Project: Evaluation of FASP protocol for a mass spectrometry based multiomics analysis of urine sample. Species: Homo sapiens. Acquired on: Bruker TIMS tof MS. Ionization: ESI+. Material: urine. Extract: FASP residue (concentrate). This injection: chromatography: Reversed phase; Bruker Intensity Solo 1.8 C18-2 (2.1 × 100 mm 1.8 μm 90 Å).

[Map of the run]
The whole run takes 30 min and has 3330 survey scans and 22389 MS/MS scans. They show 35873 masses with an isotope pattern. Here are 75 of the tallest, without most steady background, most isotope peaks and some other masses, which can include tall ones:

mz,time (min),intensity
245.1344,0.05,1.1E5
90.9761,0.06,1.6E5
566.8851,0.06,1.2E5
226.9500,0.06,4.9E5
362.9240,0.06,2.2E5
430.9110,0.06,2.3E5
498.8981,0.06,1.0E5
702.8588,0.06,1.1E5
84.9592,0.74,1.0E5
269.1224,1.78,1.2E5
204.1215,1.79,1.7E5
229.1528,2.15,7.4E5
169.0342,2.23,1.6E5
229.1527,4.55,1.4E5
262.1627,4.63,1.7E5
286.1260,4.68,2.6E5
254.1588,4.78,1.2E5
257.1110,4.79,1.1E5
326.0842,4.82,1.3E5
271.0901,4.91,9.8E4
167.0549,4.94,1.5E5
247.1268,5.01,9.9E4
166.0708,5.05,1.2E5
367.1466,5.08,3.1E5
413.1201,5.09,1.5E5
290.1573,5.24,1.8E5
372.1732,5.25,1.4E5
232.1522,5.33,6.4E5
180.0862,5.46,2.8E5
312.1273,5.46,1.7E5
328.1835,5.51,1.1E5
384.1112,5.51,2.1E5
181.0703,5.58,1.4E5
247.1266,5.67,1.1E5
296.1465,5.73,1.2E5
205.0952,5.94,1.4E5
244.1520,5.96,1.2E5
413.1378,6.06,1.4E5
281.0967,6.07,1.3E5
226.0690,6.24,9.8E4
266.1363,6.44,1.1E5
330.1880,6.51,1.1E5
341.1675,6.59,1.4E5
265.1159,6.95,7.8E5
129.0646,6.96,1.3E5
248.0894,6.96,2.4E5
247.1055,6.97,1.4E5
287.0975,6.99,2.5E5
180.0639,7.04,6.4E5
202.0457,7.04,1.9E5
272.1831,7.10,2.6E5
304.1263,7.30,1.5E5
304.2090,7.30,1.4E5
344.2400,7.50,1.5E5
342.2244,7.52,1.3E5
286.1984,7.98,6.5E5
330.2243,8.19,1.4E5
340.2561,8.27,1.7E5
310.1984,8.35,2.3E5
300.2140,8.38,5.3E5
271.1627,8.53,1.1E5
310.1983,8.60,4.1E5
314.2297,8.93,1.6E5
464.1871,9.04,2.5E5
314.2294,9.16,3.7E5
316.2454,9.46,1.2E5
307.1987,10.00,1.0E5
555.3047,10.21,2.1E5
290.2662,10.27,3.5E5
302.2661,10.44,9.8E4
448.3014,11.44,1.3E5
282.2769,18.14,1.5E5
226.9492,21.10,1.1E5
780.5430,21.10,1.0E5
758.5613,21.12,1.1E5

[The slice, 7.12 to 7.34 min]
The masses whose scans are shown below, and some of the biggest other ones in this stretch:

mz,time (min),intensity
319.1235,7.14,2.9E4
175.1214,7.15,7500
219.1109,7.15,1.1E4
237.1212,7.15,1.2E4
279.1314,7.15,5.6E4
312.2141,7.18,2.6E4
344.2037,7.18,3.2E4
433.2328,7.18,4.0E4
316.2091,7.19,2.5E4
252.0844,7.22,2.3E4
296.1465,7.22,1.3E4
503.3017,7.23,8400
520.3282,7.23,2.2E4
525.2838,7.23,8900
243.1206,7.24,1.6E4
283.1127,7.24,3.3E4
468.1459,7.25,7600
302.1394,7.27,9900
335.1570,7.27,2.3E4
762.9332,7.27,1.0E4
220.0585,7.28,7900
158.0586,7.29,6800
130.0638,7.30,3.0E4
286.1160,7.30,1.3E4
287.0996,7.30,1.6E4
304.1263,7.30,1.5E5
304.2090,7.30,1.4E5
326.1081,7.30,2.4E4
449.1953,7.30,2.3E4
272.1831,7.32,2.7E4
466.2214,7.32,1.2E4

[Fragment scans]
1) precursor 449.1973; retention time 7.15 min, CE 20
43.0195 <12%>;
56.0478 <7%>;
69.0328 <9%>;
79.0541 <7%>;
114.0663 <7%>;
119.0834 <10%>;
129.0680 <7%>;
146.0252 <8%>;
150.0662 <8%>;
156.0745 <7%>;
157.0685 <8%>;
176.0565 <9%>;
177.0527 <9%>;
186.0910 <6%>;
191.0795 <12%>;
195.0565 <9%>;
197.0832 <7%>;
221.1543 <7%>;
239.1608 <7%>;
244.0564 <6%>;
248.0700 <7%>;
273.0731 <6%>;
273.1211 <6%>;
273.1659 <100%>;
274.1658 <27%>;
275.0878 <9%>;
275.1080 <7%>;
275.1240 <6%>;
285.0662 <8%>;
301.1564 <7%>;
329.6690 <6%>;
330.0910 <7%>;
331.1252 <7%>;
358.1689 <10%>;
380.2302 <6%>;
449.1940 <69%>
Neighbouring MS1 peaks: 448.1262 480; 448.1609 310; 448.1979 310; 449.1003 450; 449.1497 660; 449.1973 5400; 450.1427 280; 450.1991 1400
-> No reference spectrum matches. No formula scored well. Low-mass fragments fit 79.0541 C6H7+, 69.0328 C4H5O+.

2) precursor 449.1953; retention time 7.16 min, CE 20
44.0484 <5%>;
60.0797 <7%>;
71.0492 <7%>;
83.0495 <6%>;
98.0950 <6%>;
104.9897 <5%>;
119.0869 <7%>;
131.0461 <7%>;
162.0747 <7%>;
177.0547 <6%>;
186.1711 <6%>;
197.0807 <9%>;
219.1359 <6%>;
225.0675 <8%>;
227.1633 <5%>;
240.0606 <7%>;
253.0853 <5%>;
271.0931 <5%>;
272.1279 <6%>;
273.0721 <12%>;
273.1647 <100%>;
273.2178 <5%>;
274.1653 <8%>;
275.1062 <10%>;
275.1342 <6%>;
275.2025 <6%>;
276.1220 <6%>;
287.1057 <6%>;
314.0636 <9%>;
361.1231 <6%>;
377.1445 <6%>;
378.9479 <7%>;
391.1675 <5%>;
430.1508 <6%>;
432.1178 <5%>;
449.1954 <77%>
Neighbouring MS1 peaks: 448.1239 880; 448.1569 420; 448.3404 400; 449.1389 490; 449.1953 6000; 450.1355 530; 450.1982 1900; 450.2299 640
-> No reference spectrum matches. No formula scored well. Precursor loses C6H8O6 to 273.1647. Low-mass fragments fit 162.0747 C6H12NO4+.

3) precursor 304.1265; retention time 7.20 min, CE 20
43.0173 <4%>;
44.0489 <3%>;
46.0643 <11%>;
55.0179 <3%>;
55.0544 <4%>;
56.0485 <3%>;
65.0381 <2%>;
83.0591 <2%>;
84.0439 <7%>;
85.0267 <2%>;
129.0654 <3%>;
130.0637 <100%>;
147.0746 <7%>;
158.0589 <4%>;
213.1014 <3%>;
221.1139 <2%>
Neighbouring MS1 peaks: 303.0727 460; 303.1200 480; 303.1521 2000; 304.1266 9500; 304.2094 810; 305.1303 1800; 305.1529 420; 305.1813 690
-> Ion C15H18N3O4+, likely [M+H]+ of C15H17N3O4; structure open. Likely class: Carboxylic acids and derivatives.
Peak assignments:
46.0643 C2H8N+
55.0544 C4H7+
84.0439 C4H6NO+
130.0637 C9H8N+
147.0746 C5H11N2O3+
Chance of each structure for C15H17N3O4 [M+H]+:
indol-3-ylacetylglutamine, NC(=O)CCC(NC(=O)Cc1c[nH]c2ccccc12)C(=O)O, p=0.20
NC(=O)C(CCC(=O)O)NC(=O)Cc1c[nH]c2ccccc12 (in silico), p=0.03
none of these, p=0.77

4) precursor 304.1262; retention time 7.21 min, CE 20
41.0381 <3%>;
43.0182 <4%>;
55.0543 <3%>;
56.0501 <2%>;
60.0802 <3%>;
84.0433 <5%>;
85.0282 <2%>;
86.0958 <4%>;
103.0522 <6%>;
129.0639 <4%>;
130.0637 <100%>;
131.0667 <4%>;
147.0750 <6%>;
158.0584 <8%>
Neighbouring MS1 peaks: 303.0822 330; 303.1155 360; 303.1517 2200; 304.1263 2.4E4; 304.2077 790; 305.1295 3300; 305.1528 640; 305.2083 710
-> [M+H]+ of C15H17N3O4; best candidate, uncertain: indol-3-ylacetylglutamine, NC(=O)CCC(NC(=O)Cc1c[nH]c2ccccc12)C(=O)O.
Peak assignments:
43.0182 C2H3O+
84.0433 C4H6NO+
129.0639 C5H9N2O2+
130.0637 C9H8N+
147.0750 C5H11N2O3+
158.0584 C10H8NO+
Chance of each structure for C15H17N3O4 [M+H]+:
indol-3-ylacetylglutamine, NC(=O)CCC(NC(=O)Cc1c[nH]c2ccccc12)C(=O)O, p=0.69
none of these, p=0.31

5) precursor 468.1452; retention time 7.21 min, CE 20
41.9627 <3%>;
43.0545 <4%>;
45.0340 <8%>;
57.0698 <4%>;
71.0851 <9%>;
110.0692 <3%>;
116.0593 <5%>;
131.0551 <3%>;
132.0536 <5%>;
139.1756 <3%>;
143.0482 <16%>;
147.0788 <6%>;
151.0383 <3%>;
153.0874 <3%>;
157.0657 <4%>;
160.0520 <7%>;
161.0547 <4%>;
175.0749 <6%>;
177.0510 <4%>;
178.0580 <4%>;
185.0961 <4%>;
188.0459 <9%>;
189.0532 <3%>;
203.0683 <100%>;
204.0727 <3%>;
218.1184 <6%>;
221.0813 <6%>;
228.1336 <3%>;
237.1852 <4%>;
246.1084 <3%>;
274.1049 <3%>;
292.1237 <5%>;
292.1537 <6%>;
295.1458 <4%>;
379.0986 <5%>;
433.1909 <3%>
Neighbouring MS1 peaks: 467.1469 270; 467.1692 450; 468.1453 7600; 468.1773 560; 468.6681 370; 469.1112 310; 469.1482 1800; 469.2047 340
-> Best ion formula, uncertain: C21H26NO11+.
Peak assignments:
43.0545 C3H7+
45.0340 C2H5O+
57.0698 C4H9+
71.0851 C5H11+
143.0482 C10H7O+
147.0788 C10H11O+
175.0749 C11H11O2+
203.0683 C12H11O3+
379.0986 C18H19O9+ (loss of C3H7NO2)

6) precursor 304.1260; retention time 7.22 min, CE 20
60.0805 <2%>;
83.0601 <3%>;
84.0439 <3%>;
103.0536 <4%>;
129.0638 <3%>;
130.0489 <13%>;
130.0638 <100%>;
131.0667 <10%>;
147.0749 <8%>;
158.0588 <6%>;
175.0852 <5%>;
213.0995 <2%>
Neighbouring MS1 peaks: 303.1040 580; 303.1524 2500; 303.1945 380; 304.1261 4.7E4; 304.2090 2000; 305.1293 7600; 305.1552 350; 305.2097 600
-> [M+H]+ of C15H17N3O4, probably indol-3-ylacetylglutamine, NC(=O)CCC(NC(=O)Cc1c[nH]c2ccccc12)C(=O)O.
Peak assignments:
130.0489 C5H8NO3+ (*C(CCC(N)=O)C(=O)O)
130.0638 C9H8N+ indolylmethyl (quinolinium)
147.0749 C5H11N2O3+ (*NC(CCC(N)=O)C(=O)O)
158.0588 C10H8NO+ (*C(=O)Cc1c[nH]c2ccccc12)
175.0852 C10H11N2O+ (*NC(=O)Cc1c[nH]c2ccccc12)
Chance of each structure for C15H17N3O4 [M+H]+:
indol-3-ylacetylglutamine, NC(=O)CCC(NC(=O)Cc1c[nH]c2ccccc12)C(=O)O, p=0.72
none of these, p=0.28

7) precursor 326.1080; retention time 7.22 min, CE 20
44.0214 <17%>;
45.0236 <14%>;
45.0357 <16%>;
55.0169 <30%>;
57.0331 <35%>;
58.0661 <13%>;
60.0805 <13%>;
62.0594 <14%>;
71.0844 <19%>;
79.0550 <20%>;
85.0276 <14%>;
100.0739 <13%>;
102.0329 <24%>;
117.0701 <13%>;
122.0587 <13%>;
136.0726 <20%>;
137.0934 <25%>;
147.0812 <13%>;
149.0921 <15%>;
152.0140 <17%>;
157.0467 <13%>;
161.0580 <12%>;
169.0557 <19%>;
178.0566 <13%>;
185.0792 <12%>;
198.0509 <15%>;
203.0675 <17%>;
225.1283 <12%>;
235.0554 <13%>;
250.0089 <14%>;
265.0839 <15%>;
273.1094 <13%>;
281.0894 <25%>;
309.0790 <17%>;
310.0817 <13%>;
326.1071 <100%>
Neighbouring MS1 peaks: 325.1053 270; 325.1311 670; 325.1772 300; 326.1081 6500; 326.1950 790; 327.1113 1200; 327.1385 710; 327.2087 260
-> Appears at about the same time as scan 6, and the two masses fit one molecule, C15H17N3O4, as [M+H]+ there and [M+Na]+ here. The ion is then C15H17N3NaO4+.

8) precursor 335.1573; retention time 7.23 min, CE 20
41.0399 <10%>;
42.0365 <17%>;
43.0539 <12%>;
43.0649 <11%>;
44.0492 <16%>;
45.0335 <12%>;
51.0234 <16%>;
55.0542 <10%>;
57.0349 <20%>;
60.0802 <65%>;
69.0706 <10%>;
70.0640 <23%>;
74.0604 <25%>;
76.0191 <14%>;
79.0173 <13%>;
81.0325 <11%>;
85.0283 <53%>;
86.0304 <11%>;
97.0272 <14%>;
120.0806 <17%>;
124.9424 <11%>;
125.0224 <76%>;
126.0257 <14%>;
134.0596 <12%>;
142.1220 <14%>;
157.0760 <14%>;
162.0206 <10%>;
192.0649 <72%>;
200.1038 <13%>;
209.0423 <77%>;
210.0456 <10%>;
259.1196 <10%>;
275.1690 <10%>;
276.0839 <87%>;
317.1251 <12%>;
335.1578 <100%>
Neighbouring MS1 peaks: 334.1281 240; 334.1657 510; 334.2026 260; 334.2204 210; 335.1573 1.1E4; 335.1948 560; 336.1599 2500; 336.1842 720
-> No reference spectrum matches. Candidate ion formulas, none certain: C17H23N2O5+, score 0.53. Assuming C17H23N2O5+: fragment formulas: 276.0839 C14H14NO5+, 209.0423 C10H9O5+, 192.0649 C10H10NO3+, 142.1220 C8H16NO+, 134.0596 C8H8NO+, 125.0224 C6H5O3+, 120.0806 C8H10N+, 97.0272 C5H5O2+, 85.0283 C4H5O2+, 81.0325 C5H5O+, 79.0173 C5H3O+, 74.0604 C3H8NO+, 70.0640 C4H8N+, 60.0802 C3H10N+, 55.0542 C4H7+, 51.0234 C4H3+, 45.0335 C2H5O+, 44.0492 C2H6N+, 43.0539 C3H7+. Precursor loses C3H9N to 276.0839.

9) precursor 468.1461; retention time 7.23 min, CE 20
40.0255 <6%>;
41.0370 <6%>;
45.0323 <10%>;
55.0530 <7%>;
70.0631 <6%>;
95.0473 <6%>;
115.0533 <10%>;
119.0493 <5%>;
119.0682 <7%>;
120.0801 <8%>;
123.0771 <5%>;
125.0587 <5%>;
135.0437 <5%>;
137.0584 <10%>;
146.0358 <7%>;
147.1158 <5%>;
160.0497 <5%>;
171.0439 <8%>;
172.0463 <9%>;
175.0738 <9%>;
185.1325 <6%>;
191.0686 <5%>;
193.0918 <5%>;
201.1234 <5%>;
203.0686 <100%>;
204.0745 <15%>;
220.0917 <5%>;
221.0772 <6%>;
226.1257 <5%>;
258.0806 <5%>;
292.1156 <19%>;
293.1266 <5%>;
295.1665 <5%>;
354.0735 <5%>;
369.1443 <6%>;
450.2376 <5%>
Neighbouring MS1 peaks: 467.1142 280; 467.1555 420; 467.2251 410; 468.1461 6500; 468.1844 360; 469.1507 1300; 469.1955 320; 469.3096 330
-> Best ion formula, uncertain: C21H26NO11+.
Peak assignments:
45.0323 C2H5O+
55.0530 C4H7+
115.0533 C9H7+
119.0493 C8H7O+
120.0801 C8H10N+
125.0587 C7H9O2+
135.0437 C8H7O2+
137.0584 C8H9O2+
147.1158 C11H15+
175.0738 C11H11O2+
191.0686 C11H11O3+
203.0686 C12H11O3+
258.0806 C7H16NO9+
292.1156 C15H18NO5+

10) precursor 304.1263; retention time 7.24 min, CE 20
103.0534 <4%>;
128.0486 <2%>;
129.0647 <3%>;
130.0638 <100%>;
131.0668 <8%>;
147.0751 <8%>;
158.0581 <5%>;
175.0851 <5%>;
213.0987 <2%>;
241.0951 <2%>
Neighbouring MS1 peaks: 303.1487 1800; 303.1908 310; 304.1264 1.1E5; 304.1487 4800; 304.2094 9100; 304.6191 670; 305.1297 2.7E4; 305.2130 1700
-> [M+H]+ of C15H17N3O4, probably indol-3-ylacetylglutamine, NC(=O)CCC(NC(=O)Cc1c[nH]c2ccccc12)C(=O)O. Likely class: Carboxylic acids and derivatives.
Peak assignments:
130.0638 C9H8N+ indolylmethyl (quinolinium)
147.0751 C5H11N2O3+ (*NC(CCC(N)=O)C(=O)O)
158.0581 C10H8NO+ (*C(=O)Cc1c[nH]c2ccccc12)
175.0851 C10H11N2O+ (*NC(=O)Cc1c[nH]c2ccccc12)
Chance of each structure for C15H17N3O4 [M+H]+:
indol-3-ylacetylglutamine, NC(=O)CCC(NC(=O)Cc1c[nH]c2ccccc12)C(=O)O, p=0.70
none of these, p=0.30

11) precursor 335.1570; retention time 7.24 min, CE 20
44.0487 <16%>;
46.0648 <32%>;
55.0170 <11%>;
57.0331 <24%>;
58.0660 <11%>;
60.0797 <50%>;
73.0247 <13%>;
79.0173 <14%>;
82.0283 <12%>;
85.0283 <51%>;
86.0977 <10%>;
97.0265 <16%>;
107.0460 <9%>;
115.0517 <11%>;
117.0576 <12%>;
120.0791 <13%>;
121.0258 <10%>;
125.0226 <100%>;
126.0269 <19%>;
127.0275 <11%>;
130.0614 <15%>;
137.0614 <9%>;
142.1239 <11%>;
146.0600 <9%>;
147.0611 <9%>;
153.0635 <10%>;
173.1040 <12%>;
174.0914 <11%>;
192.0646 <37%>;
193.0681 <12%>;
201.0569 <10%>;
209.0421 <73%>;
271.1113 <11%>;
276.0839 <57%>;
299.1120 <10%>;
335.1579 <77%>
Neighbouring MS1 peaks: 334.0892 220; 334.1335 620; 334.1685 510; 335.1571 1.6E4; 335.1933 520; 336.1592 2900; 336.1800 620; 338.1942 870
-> Best ion formula, uncertain: C17H23N2O5+.
Peak assignments:
44.0487 C2H6N+
46.0648 C2H8N+
55.0170 C3H3O+
57.0331 C3H5O+
60.0797 C3H10N+
79.0173 C5H3O+
82.0283 C4H4NO+
85.0283 C4H5O2+
120.0791 C8H10N+
125.0226 C6H5O3+
192.0646 C10H10NO3+
209.0421 C10H9O5+
276.0839 C14H14NO5+ (loss of C3H9N)
335.1579 precursor

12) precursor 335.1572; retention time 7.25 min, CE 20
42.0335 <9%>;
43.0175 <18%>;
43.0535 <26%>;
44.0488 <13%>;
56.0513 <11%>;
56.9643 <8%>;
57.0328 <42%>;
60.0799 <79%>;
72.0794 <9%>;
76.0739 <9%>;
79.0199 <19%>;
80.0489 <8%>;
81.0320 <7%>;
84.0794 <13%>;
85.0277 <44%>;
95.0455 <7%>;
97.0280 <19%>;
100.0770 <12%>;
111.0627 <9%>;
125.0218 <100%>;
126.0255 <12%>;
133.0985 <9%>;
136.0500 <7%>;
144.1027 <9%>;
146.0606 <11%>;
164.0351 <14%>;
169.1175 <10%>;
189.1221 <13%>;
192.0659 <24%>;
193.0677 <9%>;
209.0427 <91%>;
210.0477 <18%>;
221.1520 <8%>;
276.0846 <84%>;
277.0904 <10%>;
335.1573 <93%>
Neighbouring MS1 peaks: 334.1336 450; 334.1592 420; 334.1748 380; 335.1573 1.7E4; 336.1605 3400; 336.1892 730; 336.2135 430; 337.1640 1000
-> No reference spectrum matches. No formula scored well. Precursor loses C3H9N to 276.0846. Low-mass fragments fit 97.0280 C5H5O2+, 85.0277 C4H5O2+, 80.0489 C5H6N+, 60.0799 C3H10N+, 57.0328 C3H5O+, 44.0488 C2H6N+, 43.0535 C3H7+, 43.0175 C2H3O+, 42.0335 C2H4N+.

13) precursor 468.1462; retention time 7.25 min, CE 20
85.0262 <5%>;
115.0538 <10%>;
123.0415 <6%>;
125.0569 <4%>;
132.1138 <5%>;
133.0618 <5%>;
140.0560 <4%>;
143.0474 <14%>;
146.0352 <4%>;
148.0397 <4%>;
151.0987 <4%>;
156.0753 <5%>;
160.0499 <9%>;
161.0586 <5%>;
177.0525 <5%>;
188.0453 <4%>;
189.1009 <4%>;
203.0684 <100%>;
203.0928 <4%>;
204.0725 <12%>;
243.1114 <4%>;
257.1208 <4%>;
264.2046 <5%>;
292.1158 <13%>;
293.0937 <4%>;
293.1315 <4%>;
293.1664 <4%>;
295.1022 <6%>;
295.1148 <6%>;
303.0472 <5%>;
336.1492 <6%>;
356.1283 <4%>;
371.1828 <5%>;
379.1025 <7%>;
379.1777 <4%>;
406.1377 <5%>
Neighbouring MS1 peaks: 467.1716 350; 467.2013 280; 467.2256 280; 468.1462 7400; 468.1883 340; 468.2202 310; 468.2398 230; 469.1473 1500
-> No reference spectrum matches. No formula scored well. Precursor loses C6H8O6 to 292.1158. Low-mass fragments fit 156.0753 C6H10N3O2+, 115.0538 C9H7+.

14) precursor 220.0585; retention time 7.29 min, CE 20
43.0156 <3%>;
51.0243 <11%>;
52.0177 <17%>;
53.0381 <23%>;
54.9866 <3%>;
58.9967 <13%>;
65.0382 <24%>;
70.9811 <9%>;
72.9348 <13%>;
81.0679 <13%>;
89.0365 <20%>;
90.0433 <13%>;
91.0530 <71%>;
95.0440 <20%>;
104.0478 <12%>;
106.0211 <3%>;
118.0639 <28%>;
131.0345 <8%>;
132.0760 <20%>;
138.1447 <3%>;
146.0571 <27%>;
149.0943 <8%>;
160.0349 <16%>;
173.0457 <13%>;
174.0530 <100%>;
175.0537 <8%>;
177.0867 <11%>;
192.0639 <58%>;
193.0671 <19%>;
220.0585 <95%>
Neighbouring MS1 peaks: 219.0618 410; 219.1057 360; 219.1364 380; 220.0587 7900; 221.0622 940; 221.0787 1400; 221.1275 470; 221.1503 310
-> Ion formula C11H10NO4+; adduct and structure open.
Peak assignments:
52.0177 C3H2N+
53.0381 C4H5+
65.0382 C5H5+
91.0530 C7H7+
104.0478 C7H6N+
118.0639 C8H8N+
173.0457 C10H7NO2+•
174.0530 C10H8NO2+ (loss of CH2O2)
192.0639 C10H10NO3+ (loss of CO)
220.0585 precursor
Chance of each structure for C11H9NO4 [M+H]+:
4-hydroxy-8-methoxyquinoline-2-carboxylic acid, COc1cccc2c(O)cc(C(=O)O)nc12, p=0.23
none of these, p=0.77

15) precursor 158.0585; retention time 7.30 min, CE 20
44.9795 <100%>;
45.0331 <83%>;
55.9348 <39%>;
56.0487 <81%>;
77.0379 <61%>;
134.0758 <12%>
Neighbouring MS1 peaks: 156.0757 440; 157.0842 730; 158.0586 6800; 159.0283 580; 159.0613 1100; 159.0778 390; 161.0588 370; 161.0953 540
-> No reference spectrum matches. No formula scored well. Low-mass fragments fit 77.0379 C6H5+, 56.0487 C3H6N+.

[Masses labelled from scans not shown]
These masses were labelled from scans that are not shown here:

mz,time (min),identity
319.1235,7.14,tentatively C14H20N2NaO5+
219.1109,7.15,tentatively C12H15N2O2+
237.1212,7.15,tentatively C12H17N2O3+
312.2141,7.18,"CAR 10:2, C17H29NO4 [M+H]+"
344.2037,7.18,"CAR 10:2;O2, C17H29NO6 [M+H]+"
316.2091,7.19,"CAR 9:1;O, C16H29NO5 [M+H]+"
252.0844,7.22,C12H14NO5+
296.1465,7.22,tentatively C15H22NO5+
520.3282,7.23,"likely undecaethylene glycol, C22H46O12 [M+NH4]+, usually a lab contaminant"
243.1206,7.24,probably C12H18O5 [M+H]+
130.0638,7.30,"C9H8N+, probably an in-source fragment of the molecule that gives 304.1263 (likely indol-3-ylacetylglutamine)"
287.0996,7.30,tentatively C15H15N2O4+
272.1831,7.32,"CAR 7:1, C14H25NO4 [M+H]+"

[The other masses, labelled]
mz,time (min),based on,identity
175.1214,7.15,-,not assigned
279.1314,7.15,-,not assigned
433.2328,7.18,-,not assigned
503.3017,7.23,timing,"probably [M+H]+ of the molecule that gives 520.3282 (likely undecaethylene glycol), usually a lab contaminant"
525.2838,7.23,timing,"probably [M+Na]+ of the molecule that gives 520.3282 (likely undecaethylene glycol), usually a lab contaminant"
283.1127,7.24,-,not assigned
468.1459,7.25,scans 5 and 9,tentatively C21H26NO11+
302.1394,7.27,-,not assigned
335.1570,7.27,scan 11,tentatively C17H23N2O5+
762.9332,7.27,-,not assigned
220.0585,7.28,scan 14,C11H10NO4+
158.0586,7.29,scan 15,not assigned
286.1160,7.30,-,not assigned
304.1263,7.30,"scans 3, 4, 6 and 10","likely indol-3-ylacetylglutamine, C15H17N3O4 [M+H]+"
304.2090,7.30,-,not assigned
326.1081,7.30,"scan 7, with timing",probably [M+Na]+ of the molecule that gives 304.1263 (likely indol-3-ylacetylglutamine)
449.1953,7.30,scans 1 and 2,not assigned
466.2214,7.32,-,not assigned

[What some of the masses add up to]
- At 7.23 min, 3 masses probably come from one molecule, likely undecaethylene glycol (C22H46O12), usually a lab contaminant: 520.3282 [M+NH4]+, 503.3017 [M+H]+ and 525.2838 [M+Na]+.
- At 7.30 min, 3 masses probably come from one molecule, likely indol-3-ylacetylglutamine (C15H17N3O4): 304.1263 [M+H]+, 326.1081 [M+Na]+ and 130.0638 fragment.